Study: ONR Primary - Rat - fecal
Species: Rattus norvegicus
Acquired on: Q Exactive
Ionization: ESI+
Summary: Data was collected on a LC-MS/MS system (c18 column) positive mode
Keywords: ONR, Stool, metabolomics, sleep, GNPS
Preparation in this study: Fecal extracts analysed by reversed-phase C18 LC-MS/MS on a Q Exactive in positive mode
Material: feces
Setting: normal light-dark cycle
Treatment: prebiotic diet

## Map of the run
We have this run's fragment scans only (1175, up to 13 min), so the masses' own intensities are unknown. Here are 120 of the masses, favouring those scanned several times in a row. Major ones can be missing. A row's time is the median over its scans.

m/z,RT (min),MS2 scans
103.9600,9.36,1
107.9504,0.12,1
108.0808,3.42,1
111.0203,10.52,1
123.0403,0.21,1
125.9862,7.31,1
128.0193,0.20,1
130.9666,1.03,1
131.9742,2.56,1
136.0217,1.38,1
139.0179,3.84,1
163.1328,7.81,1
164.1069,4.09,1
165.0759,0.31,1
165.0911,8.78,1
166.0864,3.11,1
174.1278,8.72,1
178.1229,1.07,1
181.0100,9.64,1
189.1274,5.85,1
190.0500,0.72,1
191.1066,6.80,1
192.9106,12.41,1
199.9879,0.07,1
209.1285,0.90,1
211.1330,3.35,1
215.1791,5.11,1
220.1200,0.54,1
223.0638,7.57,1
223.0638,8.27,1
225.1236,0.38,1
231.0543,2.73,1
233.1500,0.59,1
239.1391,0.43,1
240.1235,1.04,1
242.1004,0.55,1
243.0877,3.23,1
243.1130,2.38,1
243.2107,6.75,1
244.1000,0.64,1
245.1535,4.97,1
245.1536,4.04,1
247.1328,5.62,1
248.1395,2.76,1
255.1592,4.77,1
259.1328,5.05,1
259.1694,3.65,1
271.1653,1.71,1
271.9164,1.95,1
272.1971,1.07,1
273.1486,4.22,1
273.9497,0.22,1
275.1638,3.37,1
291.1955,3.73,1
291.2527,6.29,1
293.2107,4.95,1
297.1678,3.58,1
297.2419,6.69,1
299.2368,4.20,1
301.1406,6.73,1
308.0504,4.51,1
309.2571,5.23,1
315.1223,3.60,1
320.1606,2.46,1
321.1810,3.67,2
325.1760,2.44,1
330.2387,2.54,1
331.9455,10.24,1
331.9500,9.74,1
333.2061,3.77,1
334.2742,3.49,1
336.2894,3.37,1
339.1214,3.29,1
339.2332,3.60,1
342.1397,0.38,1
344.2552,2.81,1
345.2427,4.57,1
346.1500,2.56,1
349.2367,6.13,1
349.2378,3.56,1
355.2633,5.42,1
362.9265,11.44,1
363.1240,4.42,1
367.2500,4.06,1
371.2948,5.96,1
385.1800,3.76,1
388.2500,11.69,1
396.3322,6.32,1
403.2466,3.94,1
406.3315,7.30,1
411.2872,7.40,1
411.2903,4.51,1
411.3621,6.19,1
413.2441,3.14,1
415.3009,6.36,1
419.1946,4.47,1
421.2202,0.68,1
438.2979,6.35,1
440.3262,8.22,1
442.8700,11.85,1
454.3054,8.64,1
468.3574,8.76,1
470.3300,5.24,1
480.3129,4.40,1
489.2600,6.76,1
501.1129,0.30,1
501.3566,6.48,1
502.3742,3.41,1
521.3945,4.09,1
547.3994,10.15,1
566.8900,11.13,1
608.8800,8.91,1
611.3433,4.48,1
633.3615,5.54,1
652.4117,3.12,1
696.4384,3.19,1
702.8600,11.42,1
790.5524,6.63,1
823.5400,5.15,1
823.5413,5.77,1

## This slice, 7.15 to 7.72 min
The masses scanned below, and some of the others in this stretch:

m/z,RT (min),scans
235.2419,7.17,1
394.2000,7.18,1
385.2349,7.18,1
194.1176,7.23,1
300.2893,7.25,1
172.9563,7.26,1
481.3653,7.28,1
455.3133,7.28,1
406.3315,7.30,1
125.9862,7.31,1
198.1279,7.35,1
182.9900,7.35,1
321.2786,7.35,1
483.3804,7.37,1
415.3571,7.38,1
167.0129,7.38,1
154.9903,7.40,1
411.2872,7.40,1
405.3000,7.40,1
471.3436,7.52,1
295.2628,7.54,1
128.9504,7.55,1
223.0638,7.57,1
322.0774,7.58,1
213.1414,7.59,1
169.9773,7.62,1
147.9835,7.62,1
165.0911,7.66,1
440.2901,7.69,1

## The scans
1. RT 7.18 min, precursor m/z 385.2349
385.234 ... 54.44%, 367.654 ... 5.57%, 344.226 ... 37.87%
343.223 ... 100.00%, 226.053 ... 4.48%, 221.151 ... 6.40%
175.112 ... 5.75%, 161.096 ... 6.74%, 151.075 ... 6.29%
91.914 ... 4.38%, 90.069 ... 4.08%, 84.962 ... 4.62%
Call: Ion formula probably C22H34NaO4+.

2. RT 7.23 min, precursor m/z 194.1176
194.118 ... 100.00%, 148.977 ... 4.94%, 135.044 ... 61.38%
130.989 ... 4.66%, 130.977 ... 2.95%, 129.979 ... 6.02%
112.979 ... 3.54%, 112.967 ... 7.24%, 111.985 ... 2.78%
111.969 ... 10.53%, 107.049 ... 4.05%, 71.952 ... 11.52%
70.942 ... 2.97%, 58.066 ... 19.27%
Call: Ion C11H16NO2+, likely [M]+ of C11H16NO2; structure open.
Structure candidates for C11H16NO2 [M]+, most likely first:
- (4-carboxyphenyl)methyl-trimethylazanium, C[N+](C)(C)Cc1ccc(C(=O)O)cc1, p=0.53
- none of these, p=0.47
Annotated peaks:
- 58.066 C3H8N+
- 107.049 C7H7O+
- 135.044 C8H7O2+
- 194.118 precursor

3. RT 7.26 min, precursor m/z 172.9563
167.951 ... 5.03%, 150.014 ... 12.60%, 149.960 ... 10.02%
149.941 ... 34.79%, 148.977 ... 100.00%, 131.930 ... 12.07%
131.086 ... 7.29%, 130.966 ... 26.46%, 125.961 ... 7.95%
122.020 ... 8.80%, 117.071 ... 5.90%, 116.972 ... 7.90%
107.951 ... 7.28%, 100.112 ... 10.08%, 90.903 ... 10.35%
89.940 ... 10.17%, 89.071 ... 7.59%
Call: Likely inorganic or metal-containing ion.

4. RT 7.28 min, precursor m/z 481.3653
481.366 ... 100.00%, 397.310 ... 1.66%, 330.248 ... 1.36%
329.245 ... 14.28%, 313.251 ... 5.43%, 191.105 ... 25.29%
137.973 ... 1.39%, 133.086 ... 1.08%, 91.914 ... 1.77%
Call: Ion C30H50NaO3+, likely [M+Na]+ of C30H50O3; structure open.
Annotated peaks:
- 191.105 C10H16NaO2+
- 313.251 C20H34NaO+
- 329.245 C20H34NaO2+
- 481.366 precursor

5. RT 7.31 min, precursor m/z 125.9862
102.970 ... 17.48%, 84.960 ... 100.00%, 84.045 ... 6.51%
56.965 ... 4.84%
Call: Probably not a sample metabolite as such: calcium adduct ion, CaC3H4NO2+.

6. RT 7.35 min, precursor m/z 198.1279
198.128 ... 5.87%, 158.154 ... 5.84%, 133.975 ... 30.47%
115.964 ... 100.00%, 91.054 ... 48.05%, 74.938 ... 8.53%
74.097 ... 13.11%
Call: Ion formula C14H16N+; adduct and structure open. Some main peaks are unassigned, so the spectrum may be mixed.

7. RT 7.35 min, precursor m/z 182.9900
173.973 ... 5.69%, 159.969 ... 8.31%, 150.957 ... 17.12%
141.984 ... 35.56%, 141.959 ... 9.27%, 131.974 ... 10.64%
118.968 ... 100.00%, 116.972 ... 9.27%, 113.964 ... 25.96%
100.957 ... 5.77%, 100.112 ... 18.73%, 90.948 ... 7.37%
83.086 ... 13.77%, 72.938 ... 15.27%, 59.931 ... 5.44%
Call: Likely inorganic or metal-containing ion.

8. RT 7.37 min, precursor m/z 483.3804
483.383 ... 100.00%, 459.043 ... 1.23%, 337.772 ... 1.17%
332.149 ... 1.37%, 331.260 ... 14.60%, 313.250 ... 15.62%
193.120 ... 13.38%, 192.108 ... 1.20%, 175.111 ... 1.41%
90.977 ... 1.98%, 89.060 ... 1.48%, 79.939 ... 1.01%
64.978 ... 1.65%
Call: Ion formula probably C30H52NaO3+. This scan alone may not settle the call.
Annotated peaks:
- 193.120 C10H18NaO2+
- 313.250 C20H34NaO+
- 331.260 C20H36NaO2+
- 483.383 precursor

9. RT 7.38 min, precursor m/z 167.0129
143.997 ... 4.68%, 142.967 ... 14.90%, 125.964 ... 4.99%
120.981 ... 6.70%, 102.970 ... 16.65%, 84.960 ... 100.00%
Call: Likely inorganic or metal-containing ion.

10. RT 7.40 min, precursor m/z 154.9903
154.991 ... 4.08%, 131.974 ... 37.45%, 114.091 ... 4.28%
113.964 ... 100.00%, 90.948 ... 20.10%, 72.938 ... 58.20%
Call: Likely inorganic or metal-containing ion.

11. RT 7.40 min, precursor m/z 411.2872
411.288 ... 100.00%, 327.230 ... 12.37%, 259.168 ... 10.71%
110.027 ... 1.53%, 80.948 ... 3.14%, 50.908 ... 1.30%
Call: Ion C25H40NaO3+, likely [M+Na]+ of C25H40O3; structure open. Class: Prenol lipids. This scan alone may not settle the call.
Structure candidates for C25H40O3 [M+Na]+, most likely first:
- CCC1CC(CC)C2C3CC(CC3C(=O)OCOCC3(C)CC4CCC3C4)C12, p=0.09
- CCC1CC(CC)C2C3CC(CC3C(=O)OCOC3(CC)CC4CCC3C4)C12, p=0.08
- none of these, p=0.83
Annotated peaks:
- 259.168 C15H24NaO2+
- 327.230 C20H32NaO2+
- 411.288 precursor

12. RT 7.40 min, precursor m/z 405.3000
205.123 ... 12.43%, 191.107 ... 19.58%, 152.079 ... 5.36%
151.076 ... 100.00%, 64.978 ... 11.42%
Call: Tentatively 11'-Carboxy-gamma-chromanol, Cc1c(O)cc2c(c1C)OC(C)(CCCC(C)CCCC(C)CCC(=O)O)CC2 or a related isomer (C25H40O4, [M+H]+). Class: Prenol lipids.
Annotated peaks:
- 151.076 C9H11O2+
- 191.107 C12H15O2+
- 205.123 C13H17O2+

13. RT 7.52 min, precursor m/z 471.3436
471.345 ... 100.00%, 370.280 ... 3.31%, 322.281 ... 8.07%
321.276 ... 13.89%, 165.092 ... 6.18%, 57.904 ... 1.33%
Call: Ion formula probably C28H48NaO4+. This ion alone may not settle the call.
Annotated peaks:
- 165.092 C10H13O2+
- 321.276 C19H38NaO2+
- 471.345 precursor

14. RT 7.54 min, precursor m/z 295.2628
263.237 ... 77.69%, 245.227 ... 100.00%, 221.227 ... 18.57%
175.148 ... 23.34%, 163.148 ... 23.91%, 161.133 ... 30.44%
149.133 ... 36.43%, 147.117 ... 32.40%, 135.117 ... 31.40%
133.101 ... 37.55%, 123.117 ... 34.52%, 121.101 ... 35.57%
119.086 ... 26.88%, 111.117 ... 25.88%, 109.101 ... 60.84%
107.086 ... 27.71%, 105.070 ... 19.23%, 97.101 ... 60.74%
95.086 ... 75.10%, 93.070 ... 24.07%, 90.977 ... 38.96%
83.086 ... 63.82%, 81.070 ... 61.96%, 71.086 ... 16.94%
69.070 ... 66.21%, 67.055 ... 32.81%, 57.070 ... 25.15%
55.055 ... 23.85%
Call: A weak lead: FA 18:1;O methyl ester, C19H36O3, [M+H-H2O]+.
Annotated peaks:
- 55.055 C4H7+
- 57.070 C4H9+
- 67.055 C5H7+
- 69.070 C5H9+
- 71.086 C5H11+
- 81.070 C6H9+
- 83.086 C6H11+
- 93.070 C7H9+
- 95.086 C7H11+
- 97.101 C7H13+
- 105.070 C8H9+
- 107.086 C8H11+
- 109.101 C8H13+
- 111.117 C8H15+
- 119.086 C9H11+
- 121.101 C9H13+
- 123.117 C9H15+
- 133.101 C10H13+
- 135.117 C10H15+
- 147.117 C11H15+
- 149.133 C11H17+
- 161.133 C12H17+
- 163.148 C12H19+
- 221.227 C16H29+
- 245.227 C18H29+
- 263.237 C18H31O+

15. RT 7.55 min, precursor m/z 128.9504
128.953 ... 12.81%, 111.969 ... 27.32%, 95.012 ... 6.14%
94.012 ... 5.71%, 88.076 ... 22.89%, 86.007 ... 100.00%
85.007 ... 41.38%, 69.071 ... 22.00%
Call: Ion formula probably C2H3Cl2O2+. Some main peaks are unassigned, so the spectrum may be mixed.

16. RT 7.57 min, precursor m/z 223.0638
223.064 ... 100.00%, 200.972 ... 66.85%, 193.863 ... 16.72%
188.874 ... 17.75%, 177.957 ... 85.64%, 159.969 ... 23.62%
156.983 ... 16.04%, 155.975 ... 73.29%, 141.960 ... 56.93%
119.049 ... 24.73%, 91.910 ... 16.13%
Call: Likely inorganic or metal-containing ion.

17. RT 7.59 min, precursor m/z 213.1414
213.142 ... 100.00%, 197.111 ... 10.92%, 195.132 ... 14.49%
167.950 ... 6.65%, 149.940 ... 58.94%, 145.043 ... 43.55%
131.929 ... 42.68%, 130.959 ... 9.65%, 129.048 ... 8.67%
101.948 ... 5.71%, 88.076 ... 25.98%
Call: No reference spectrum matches. No confident formula. Neutral losses: H2O to 195.132.

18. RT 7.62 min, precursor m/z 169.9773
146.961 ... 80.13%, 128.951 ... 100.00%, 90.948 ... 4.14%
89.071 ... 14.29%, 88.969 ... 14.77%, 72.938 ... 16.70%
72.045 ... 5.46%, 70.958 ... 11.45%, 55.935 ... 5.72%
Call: Likely inorganic or metal-containing ion.

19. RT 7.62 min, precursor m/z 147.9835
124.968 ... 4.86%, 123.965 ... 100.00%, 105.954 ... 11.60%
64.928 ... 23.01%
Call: Likely inorganic or metal-containing ion.

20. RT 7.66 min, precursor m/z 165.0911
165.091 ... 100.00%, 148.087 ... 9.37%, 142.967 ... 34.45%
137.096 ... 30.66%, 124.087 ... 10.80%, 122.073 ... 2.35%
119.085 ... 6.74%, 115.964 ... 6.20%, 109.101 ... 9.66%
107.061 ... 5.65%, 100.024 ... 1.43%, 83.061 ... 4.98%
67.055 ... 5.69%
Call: Ion C10H13O2+, likely [M+H]+ of C10H12O2; structure open.

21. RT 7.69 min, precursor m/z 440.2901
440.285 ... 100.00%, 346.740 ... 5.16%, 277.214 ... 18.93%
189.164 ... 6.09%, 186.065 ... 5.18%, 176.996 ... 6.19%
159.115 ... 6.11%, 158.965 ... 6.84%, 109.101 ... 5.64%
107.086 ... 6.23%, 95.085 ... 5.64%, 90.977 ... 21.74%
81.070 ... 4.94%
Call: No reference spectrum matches. No confident formula. Low-mass fragments fit 109.101 C8H13+, 107.086 C8H11+, 95.085 C7H11+, 81.070 C6H9+.

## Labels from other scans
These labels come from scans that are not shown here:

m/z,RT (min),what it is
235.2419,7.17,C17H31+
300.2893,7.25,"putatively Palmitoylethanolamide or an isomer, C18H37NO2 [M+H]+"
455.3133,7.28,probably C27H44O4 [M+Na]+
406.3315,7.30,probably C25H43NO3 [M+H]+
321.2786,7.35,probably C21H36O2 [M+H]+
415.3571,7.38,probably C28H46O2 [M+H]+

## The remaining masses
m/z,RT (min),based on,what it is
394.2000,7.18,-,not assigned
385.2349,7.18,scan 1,tentatively C22H34NaO4+
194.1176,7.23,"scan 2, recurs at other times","probably C11H16NO2 [M]+ (perhaps background, or a peak's tail)"
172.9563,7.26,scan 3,probably an inorganic or metal-containing ion
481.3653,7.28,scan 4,probably C30H50O3 [M+Na]+
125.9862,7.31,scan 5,probably a calcium adduct ion
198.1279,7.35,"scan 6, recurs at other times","probably C14H16N+ (the spectrum may be mixed) (perhaps background, or a peak's tail)"
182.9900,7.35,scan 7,probably an inorganic or metal-containing ion
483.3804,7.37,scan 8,tentatively C30H52NaO3+
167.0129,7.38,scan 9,probably an inorganic or metal-containing ion
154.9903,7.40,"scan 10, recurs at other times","probably an inorganic or metal-containing ion (perhaps background, or a peak's tail)"
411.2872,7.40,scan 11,probably C25H40O3 [M+Na]+
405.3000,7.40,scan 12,"tentatively 11'-Carboxy-gamma-chromanol or an isomer, C25H40O4 [M+H]+"
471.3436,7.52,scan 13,tentatively C28H48NaO4+
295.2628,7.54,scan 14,"tentatively FA 18:1;O methyl ester, C19H36O3 [M+H-H2O]+"
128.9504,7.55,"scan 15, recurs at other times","tentatively C2H3Cl2O2+ (the spectrum may be mixed) (perhaps background, or a peak's tail)"
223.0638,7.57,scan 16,probably an inorganic or metal-containing ion
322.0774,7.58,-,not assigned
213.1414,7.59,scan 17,not assigned
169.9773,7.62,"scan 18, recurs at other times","probably an inorganic or metal-containing ion (perhaps background, or a peak's tail)"
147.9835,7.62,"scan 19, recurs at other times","probably an inorganic or metal-containing ion (perhaps background, or a peak's tail)"
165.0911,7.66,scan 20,probably C10H12O2 [M+H]+
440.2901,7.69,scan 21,not assigned